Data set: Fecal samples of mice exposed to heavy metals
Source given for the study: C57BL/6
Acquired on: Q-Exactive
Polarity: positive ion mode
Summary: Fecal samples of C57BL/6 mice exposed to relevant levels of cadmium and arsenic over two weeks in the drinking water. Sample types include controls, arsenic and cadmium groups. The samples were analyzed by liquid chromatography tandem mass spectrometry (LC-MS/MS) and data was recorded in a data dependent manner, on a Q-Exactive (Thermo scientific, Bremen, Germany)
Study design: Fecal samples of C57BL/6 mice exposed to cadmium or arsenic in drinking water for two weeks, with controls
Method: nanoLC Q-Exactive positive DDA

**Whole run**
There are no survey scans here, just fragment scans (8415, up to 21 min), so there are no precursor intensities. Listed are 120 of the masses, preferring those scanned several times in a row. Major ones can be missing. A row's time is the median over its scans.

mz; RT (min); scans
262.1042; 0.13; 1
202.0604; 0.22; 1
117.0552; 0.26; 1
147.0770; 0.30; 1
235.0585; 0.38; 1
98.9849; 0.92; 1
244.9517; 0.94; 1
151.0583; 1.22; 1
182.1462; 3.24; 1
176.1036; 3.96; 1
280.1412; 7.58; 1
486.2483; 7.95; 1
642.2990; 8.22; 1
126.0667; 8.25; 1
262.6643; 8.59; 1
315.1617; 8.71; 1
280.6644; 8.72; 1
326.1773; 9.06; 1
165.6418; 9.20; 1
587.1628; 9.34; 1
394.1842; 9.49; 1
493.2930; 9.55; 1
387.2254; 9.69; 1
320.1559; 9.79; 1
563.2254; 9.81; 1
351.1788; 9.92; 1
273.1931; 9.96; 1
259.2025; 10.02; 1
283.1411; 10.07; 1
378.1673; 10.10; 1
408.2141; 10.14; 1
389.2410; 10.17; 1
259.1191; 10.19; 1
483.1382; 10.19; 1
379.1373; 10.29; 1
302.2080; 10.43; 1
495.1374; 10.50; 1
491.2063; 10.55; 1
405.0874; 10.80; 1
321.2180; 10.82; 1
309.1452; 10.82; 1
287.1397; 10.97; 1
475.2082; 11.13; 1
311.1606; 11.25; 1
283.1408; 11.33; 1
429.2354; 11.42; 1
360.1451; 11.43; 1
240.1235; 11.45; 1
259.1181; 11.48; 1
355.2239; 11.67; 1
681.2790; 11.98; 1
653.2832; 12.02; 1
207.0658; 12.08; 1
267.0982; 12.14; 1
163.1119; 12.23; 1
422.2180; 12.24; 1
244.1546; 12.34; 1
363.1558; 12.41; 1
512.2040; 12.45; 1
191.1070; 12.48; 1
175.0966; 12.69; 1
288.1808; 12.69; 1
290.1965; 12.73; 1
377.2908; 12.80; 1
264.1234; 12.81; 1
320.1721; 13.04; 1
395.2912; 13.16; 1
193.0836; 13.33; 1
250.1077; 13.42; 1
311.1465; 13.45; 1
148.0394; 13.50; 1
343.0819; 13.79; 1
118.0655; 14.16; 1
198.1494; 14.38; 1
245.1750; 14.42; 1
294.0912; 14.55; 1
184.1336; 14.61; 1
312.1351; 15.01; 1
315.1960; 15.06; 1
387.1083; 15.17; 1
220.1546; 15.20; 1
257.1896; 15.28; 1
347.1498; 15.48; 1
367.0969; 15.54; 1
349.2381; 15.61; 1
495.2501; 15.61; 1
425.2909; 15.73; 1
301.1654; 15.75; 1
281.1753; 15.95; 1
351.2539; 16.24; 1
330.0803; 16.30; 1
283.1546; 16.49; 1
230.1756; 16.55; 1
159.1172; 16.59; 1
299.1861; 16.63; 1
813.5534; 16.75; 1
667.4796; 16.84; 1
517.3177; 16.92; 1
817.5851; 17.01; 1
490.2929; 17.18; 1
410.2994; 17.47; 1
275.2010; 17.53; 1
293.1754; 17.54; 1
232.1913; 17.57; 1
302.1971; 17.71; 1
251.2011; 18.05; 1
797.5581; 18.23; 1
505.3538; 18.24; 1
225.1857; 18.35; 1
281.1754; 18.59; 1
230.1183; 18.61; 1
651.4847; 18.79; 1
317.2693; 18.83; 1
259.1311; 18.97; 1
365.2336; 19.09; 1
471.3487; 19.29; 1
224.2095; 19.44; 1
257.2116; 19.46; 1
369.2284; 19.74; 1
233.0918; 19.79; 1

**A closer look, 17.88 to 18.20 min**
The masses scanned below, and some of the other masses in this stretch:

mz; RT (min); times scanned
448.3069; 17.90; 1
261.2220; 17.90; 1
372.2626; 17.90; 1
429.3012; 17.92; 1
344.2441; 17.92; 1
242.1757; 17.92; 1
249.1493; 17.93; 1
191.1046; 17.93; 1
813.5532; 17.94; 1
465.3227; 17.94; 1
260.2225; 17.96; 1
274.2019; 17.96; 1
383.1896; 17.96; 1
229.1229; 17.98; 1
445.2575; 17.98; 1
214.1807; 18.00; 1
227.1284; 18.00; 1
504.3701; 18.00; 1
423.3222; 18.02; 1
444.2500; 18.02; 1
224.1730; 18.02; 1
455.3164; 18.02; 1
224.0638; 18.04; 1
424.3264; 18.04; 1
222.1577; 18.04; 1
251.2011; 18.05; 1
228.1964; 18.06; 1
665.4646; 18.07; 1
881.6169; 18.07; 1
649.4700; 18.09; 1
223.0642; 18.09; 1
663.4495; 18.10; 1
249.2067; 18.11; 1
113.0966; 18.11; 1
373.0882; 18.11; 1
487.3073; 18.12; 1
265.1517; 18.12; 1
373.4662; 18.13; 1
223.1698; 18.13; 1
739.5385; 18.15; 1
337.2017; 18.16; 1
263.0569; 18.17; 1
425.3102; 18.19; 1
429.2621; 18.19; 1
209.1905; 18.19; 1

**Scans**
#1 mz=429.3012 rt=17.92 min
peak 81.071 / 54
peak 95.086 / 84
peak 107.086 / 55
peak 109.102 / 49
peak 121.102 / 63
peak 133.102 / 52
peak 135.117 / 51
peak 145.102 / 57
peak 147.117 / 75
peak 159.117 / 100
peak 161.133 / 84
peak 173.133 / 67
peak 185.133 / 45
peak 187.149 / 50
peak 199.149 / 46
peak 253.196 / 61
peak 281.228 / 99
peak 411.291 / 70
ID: Level 3: related to the [M+H]+ ion of Hecogenin, CC1CCC2(OC1)OC1CC3C4CCC5CC(O)CCC5(C)C4CC(=O)C3(C)C1C2C, with -H2 (-2.0157 Da). That gives C27H40O4 ([M+H]+). The link is tentative.
Peaks: 411.291 = C27H39O3+ loss of H2O; 281.228 = C21H29+; 199.149 = C15H19+; 187.149 = C14H19+; 185.133 = C14H17+; 173.133 = C13H17+; 161.133 = C12H17+; 159.117 = C12H15+; 147.117 = C11H15+; 145.102 = C11H13+; 135.117 = C10H15+; 133.102 = C10H13+; 121.102 = C9H13+; 109.102 = C8H13+; 107.086 = C8H11+; 95.086 = C7H11+; 81.071 = C6H9+

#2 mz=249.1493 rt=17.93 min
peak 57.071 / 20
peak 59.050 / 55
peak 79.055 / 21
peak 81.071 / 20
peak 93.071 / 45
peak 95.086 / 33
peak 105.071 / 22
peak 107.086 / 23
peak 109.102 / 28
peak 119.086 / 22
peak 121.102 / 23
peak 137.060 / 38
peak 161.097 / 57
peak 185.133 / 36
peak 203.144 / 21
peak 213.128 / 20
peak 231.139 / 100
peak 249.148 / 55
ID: Likely formula C15H20O3 ([M+H]+, ion C15H21O3+).
Peaks: 249.148 = C15H21O3+ precursor; 231.139 = C15H19O2+ loss of H2O; 213.128 = C15H17O+ loss of 2 H2O; 203.144 = C14H19O+ loss of CH2O2; 185.133 = C14H17+ loss of CH2O2 + H2O; 161.097 = C11H13O+ loss of C4H8O2; 137.060 = C8H9O2+; 121.102 = C9H13+; 119.086 = C9H11+; 109.102 = C8H13+; 107.086 = C8H11+; 105.071 = C8H9+; 95.086 = C7H11+; 93.071 = C7H9+; 81.071 = C6H9+; 79.055 = C6H7+; 59.050 = C3H7O+; 57.071 = C4H9+

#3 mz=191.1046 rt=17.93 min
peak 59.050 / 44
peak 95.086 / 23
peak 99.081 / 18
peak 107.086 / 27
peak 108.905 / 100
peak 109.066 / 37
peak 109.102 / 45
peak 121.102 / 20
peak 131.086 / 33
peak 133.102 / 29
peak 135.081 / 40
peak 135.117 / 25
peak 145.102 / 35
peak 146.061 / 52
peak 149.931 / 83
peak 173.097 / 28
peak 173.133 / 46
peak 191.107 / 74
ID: The ion is C10H16NaO2+. Another ion of the same compound would help confirm this.
Peaks: 191.107 = C10H16NaO2+ precursor; 135.081 = C9H11O+; 133.102 = C10H13+; 131.086 = C10H11+; 121.102 = C9H13+ loss of CH3NaO2; 109.102 = C8H13+ loss of C2H3NaO2; 109.066 = C7H9O+ loss of C3H7NaO; 107.086 = C8H11+ loss of C2H5NaO2; 99.081 = C6H11O+ loss of C4H5NaO; 95.086 = C7H11+ loss of C3H5NaO2; 59.050 = C3H7O+

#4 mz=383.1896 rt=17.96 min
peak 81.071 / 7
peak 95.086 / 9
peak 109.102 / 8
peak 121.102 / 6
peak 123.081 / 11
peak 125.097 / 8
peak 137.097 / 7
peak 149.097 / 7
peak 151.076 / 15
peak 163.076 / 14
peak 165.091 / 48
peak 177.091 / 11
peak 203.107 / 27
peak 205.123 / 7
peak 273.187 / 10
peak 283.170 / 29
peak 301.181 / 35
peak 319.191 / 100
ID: Formula candidates: C20H31O5S+, score 0.85. Assuming C20H31O5S+: fragments: 319.191 C19H27O4+, 301.181 C19H25O3+, 283.170 C19H23O2+, 273.187 C18H25O2+, 205.123 C13H17O2+, 203.107 C13H15O2+, 177.091 C11H13O2+, 165.091 C10H13O2+, 163.076 C10H11O2+, 151.076 C9H11O2+, 149.097 C10H13O+, 137.097 C9H13O+, 125.097 C8H13O+, 123.081 C8H11O+, 121.102 C9H13+, 109.102 C8H13+, 95.086 C7H11+, 81.071 C6H9+.

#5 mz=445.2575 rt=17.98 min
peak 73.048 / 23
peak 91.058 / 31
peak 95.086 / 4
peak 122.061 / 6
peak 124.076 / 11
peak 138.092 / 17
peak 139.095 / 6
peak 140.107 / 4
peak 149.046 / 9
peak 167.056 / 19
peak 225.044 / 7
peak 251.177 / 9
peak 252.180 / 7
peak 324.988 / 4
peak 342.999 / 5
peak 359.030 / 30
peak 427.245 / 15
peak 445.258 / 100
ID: The ion is C24H38NaO6+. Another ion of the same compound would help confirm this.

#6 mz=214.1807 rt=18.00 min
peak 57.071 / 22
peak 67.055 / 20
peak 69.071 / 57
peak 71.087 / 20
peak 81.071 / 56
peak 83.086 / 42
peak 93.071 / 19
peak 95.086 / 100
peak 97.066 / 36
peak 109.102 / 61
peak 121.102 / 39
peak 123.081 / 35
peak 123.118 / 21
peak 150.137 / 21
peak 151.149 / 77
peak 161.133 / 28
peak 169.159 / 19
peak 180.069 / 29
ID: The ion is C12H24NO2+.
Peaks: 169.159 = C11H21O+ loss of CH3NO; 161.133 = C12H17+ loss of 2 H2O + NH3; 151.149 = C11H19+ loss of CH5NO2; 123.118 = C9H15+ loss of C3H9NO2; 121.102 = C9H13+; 109.102 = C8H13+; 97.066 = C6H9O+; 95.086 = C7H11+; 93.071 = C7H9+; 83.086 = C6H11+; 81.071 = C6H9+; 71.087 = C5H11+; 69.071 = C5H9+; 67.055 = C5H7+; 57.071 = C4H9+

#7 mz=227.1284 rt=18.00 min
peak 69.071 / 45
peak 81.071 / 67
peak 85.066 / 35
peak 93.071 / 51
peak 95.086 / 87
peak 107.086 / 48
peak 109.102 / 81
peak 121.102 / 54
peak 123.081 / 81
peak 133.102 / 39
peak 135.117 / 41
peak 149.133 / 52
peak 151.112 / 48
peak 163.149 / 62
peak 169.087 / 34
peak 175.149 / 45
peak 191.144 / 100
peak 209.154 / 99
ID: Likely formula C12H18O4 ([M+H]+, ion C12H19O4+).
Peaks: 169.087 = C9H13O3+ loss of C3H6O; 151.112 = C10H15O+ loss of C2H4O3; 149.133 = C11H17+ loss of CH2O4; 135.117 = C10H15+ loss of C2H4O4; 133.102 = C10H13+ loss of C2H6O4; 123.081 = C8H11O+; 121.102 = C9H13+; 109.102 = C8H13+; 107.086 = C8H11+; 95.086 = C7H11+; 93.071 = C7H9+; 85.066 = C5H9O+; 81.071 = C6H9+; 69.071 = C5H9+

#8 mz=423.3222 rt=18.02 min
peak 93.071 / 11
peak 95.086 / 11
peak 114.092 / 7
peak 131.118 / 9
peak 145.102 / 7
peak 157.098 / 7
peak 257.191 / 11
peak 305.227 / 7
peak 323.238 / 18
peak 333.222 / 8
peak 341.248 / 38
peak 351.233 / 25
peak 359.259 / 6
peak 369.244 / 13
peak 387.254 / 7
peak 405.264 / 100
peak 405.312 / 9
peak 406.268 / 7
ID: Small ions: 157.098 C7H13N2O2+, 145.102 C11H13+, 131.118 C6H15N2O+, 114.092 C6H12NO+, 95.086 C7H11+, 93.071 C7H9+.

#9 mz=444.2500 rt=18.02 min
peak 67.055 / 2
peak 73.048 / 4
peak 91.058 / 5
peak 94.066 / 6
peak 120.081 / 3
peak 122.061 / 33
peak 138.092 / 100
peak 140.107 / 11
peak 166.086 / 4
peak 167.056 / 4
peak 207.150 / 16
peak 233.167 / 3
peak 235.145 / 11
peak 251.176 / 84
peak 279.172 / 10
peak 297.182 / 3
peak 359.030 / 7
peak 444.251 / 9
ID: Small ions: 138.092 C8H12NO+, 122.061 C7H8NO+, 94.066 C6H8N+. Formula candidates: C24H34N3O5+, score 0.46.

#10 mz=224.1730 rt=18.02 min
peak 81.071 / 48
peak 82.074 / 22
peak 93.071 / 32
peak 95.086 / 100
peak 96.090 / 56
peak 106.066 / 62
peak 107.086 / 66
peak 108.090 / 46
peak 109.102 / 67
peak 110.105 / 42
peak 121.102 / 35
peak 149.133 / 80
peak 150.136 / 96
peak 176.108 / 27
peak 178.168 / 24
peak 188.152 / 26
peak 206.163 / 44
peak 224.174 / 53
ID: The ion is C14H23O2+. The selected precursor is its M+1 isotope peak.

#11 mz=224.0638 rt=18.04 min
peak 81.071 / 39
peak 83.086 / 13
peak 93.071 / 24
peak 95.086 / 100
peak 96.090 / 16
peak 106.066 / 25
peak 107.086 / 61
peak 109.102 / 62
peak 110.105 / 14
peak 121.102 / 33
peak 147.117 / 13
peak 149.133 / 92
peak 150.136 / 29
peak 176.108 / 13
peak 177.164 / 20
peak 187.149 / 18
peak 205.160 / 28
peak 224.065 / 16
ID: Unknown.

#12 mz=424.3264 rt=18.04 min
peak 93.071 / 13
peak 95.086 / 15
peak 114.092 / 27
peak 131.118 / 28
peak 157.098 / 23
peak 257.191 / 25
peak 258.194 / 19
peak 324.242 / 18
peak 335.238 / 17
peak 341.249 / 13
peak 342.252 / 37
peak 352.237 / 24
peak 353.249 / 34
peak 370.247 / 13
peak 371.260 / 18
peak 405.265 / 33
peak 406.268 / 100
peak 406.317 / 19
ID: Losses from the precursor: H2O to 406.317. Small ions: 157.098 C7H13N2O2+, 131.118 C6H15N2O+, 114.092 C6H12NO+, 95.086 C7H11+, 93.071 C7H9+.

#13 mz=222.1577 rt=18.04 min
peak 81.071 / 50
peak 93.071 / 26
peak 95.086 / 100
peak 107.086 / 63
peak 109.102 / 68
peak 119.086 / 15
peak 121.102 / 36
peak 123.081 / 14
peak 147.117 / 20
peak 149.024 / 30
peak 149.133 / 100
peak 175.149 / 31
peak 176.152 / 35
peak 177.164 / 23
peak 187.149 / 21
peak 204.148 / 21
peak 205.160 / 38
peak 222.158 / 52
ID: The ion is C14H21O2+. The selected precursor is its M+1 isotope peak.

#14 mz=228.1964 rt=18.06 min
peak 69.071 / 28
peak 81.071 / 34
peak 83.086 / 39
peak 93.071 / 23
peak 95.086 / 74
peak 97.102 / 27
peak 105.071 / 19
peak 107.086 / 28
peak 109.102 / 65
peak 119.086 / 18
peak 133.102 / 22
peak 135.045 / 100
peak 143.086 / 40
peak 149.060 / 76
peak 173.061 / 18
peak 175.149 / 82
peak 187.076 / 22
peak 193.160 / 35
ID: Likely formula C13H22O2 ([M+NH4]+, ion C13H26NO2+).
Peaks: 193.160 = C13H21O+ loss of H2O + NH3; 175.149 = C13H19+ loss of 2 H2O + NH3; 133.102 = C10H13+; 119.086 = C9H11+; 109.102 = C8H13+; 107.086 = C8H11+; 105.071 = C8H9+; 97.102 = C7H13+; 95.086 = C7H11+; 93.071 = C7H9+; 83.086 = C6H11+; 81.071 = C6H9+; 69.071 = C5H9+

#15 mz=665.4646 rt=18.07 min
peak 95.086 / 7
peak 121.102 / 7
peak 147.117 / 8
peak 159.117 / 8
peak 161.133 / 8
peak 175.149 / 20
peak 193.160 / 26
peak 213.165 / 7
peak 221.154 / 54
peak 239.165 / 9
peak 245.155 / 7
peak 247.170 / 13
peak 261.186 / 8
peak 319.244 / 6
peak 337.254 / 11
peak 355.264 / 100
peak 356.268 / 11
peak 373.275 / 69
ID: Best ion formula, uncertain: C38H65O9+.
Peaks: 373.275 = C24H37O3+; 355.264 = C24H35O2+; 337.254 = C24H33O+; 319.244 = C24H31+; 261.186 = C17H25O2+; 247.170 = C16H23O2+; 245.155 = C16H21O2+; 239.165 = C14H23O3+; 221.154 = C14H21O2+; 213.165 = C16H21+; 193.160 = C13H21O+; 175.149 = C13H19+; 161.133 = C12H17+; 159.117 = C12H15+; 147.117 = C11H15+; 121.102 = C9H13+; 95.086 = C7H11+

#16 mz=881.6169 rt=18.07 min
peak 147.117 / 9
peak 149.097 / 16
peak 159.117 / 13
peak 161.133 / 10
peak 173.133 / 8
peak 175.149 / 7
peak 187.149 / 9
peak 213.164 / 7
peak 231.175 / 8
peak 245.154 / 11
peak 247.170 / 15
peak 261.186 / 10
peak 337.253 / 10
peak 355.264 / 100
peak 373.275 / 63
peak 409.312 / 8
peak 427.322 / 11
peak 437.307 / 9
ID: Small ions: 173.133 C13H17+, 161.133 C12H17+, 159.117 C12H15+, 149.097 C10H13O+, 147.117 C11H15+.

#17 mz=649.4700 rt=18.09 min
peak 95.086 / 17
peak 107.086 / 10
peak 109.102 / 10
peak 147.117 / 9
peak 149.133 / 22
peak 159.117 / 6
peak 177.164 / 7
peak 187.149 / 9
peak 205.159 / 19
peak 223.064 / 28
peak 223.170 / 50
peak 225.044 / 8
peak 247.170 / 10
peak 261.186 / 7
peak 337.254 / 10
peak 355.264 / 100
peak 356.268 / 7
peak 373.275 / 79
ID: Likely formula C38H64O8 ([M+H]+, ion C38H65O8+). Likely class: Steroids and steroid derivatives.
Possible structures for C38H64O8 [M+H]+ (probability): CC(CCC(=O)O)C1CCC2C3C(O)CC4CC(OC(=O)CCCCCCCCCCCCC(=O)O)CCC4(C)C3CC(O)C12C (in silico) (15%); something else (85%)
Peaks: 373.275 = C24H37O3+; 355.264 = C24H35O2+; 337.254 = C24H33O+; 261.186 = C17H25O2+; 247.170 = C16H23O2+; 223.170 = C14H23O2+; 205.159 = C14H21O+; 187.149 = C14H19+; 177.164 = C13H21+; 159.117 = C12H15+; 149.133 = C11H17+; 147.117 = C11H15+; 109.102 = C8H13+; 107.086 = C8H11+; 95.086 = C7H11+

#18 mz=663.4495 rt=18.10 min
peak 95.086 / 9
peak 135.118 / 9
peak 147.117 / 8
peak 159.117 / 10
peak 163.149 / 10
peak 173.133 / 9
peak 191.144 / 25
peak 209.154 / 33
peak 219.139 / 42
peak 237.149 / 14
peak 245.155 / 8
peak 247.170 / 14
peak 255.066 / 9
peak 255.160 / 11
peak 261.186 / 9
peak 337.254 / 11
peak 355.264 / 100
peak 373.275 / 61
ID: Formula candidates: C38H63O9+, score 0.52. If right, neutral C38H62O9, [M+H]+. Assuming C38H63O9+: fragments: 373.275 C24H37O3+, 355.264 C24H35O2+, 337.254 C24H33O+, 261.186 C17H25O2+, 255.160 C14H23O4+, 255.066 C15H11O4+, 247.170 C16H23O2+, 245.155 C16H21O2+, 237.149 C14H21O3+, 219.139 C14H19O2+, 209.154 C13H21O2+, 191.144 C13H19O+, 173.133 C13H17+, 163.149 C12H19+, 159.117 C12H15+, 147.117 C11H15+, 135.118 C10H15+, 95.086 C7H11+.

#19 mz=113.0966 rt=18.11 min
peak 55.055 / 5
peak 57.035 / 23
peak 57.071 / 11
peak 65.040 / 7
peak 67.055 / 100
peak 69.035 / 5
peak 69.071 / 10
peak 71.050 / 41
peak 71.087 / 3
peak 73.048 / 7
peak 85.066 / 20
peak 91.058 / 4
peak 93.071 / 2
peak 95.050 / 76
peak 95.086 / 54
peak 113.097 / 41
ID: Likely formula C7H12O ([M+H]+, ion C7H13O+).
Possible structures for C7H12O [M+H]+ (probability): 4-Heptenal, CCC=CCCC=O (4%); 1-Hepten-3-one, C=CC(=O)CCCC (4%); 3-ethylpenta-1,4-dien-3-ol, C=CC(O)(C=C)CC (4%); 1,6-Heptadien-4-ol, C=CCC(O)CC=C (3%); something else (85%)
Peaks: 113.097 = C7H13O+ precursor; 95.086 = C7H11+ loss of H2O; 85.066 = C5H9O+ loss of C2H4; 71.050 = C4H7O+ loss of C3H6; 69.071 = C5H9+ loss of C2H4O; 69.035 = C4H5O+ loss of C3H8; 67.055 = C5H7+ loss of C2H6O; 65.040 = C5H5+; 57.071 = C4H9+ loss of C3H4O; 57.035 = C3H5O+ loss of C4H8; 55.055 = C4H7+ loss of C3H6O

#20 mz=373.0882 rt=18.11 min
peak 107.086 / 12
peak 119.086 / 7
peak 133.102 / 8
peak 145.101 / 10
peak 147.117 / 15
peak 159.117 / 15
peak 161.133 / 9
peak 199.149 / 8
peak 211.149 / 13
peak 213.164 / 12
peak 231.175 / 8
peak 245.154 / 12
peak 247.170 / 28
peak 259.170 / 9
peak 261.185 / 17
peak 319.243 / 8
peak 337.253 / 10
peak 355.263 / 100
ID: Small ions: 161.133 C12H17+, 159.117 C12H15+, 147.117 C11H15+, 145.101 C11H13+, 133.102 C10H13+, 119.086 C9H11+, 107.086 C8H11+.

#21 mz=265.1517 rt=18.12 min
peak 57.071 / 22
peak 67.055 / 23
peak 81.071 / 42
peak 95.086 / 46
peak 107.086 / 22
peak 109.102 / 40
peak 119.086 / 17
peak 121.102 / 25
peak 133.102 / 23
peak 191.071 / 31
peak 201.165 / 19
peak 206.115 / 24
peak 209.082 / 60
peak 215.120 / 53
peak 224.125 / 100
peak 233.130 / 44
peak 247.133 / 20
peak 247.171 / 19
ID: Small ions: 121.102 C9H13+, 109.102 C8H13+, 107.086 C8H11+, 95.086 C7H11+, 81.071 C6H9+, 67.055 C5H7+.

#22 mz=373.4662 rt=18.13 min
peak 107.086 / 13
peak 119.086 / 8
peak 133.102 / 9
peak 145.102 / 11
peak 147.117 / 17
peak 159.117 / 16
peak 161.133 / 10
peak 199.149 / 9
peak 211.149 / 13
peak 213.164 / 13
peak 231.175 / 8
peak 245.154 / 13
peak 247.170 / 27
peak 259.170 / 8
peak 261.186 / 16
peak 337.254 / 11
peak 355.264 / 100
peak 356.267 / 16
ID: Small ions: 161.133 C12H17+, 159.117 C12H15+, 147.117 C11H15+, 145.102 C11H13+, 133.102 C10H13+, 119.086 C9H11+, 107.086 C8H11+.

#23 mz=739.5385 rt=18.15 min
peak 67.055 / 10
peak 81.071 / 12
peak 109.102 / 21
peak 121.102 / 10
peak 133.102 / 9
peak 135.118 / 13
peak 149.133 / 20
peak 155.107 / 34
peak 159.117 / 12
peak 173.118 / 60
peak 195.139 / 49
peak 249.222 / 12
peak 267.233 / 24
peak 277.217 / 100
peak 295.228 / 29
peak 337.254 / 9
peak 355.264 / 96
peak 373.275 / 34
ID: Formula candidates: C42H75O10+, score 0.58; C41H76N2O7P+, score 0.10. If right, neutral C42H74O10, [M+H]+. Assuming C42H75O10+: assigned ions: 373.275 C24H37O3+, 355.264 C24H35O2+, 337.254 C24H33O+, 295.228 C18H31O3+, 277.217 C18H29O2+, 267.233 C17H31O2+, 249.222 C17H29O+, 195.139 C12H19O2+, 173.118 C9H17O3+, 159.117 C12H15+, 155.107 C9H15O2+, 149.133 C11H17+, 135.118 C10H15+, 133.102 C10H13+, 121.102 C9H13+, 109.102 C8H13+, 81.071 C6H9+, 67.055 C5H7+.

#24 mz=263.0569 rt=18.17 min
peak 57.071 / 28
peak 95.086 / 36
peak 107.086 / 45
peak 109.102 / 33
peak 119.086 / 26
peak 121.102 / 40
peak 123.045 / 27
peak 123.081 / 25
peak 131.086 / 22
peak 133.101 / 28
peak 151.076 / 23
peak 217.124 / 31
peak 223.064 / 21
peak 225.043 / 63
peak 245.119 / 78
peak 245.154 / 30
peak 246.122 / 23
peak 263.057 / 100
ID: Small ions: 131.086 C10H11+, 123.081 C8H11O+, 123.045 C7H7O2+, 121.102 C9H13+, 119.086 C9H11+, 107.086 C8H11+, 57.071 C4H9+.

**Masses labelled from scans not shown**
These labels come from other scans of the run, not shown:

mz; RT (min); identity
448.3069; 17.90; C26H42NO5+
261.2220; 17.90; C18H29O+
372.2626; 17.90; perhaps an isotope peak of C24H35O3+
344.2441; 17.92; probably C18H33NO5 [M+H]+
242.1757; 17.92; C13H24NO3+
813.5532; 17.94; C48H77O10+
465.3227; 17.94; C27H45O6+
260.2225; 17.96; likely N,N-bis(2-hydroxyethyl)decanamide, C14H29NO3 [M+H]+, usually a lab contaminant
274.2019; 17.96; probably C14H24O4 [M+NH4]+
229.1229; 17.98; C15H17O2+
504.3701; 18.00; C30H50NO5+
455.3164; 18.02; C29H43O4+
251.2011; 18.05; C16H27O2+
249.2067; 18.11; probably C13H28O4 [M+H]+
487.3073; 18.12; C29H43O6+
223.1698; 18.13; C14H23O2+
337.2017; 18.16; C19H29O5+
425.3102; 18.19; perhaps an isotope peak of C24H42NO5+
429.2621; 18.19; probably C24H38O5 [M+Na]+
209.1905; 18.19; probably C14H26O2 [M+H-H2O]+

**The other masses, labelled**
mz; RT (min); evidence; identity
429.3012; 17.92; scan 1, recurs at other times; probably C27H40O4 [M+H]+ (perhaps background, or a peak's tail)
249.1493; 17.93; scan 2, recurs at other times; probably C15H20O3 [M+H]+ (perhaps background, or a peak's tail)
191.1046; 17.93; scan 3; probably C10H16NaO2+
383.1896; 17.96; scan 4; not assigned
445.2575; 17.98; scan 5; probably C24H38NaO6+
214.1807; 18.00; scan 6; C12H24NO2+
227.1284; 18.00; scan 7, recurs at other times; probably C12H18O4 [M+H]+ (perhaps background, or a peak's tail)
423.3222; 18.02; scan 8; not assigned
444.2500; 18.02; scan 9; not assigned
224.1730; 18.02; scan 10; perhaps an isotope peak of C14H23O2+
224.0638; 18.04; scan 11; not assigned
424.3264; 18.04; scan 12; not assigned
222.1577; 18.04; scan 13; perhaps an isotope peak of C14H21O2+
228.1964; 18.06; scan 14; probably C13H22O2 [M+NH4]+
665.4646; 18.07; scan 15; tentatively C38H65O9+
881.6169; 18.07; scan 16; not assigned
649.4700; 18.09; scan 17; probably C38H64O8 [M+H]+
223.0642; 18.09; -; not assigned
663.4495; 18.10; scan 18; not assigned
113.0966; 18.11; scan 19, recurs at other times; probably C7H12O [M+H]+ (perhaps background, or a peak's tail)
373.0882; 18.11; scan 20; not assigned
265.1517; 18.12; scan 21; not assigned
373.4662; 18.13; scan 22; not assigned
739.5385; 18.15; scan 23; not assigned
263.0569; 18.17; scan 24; not assigned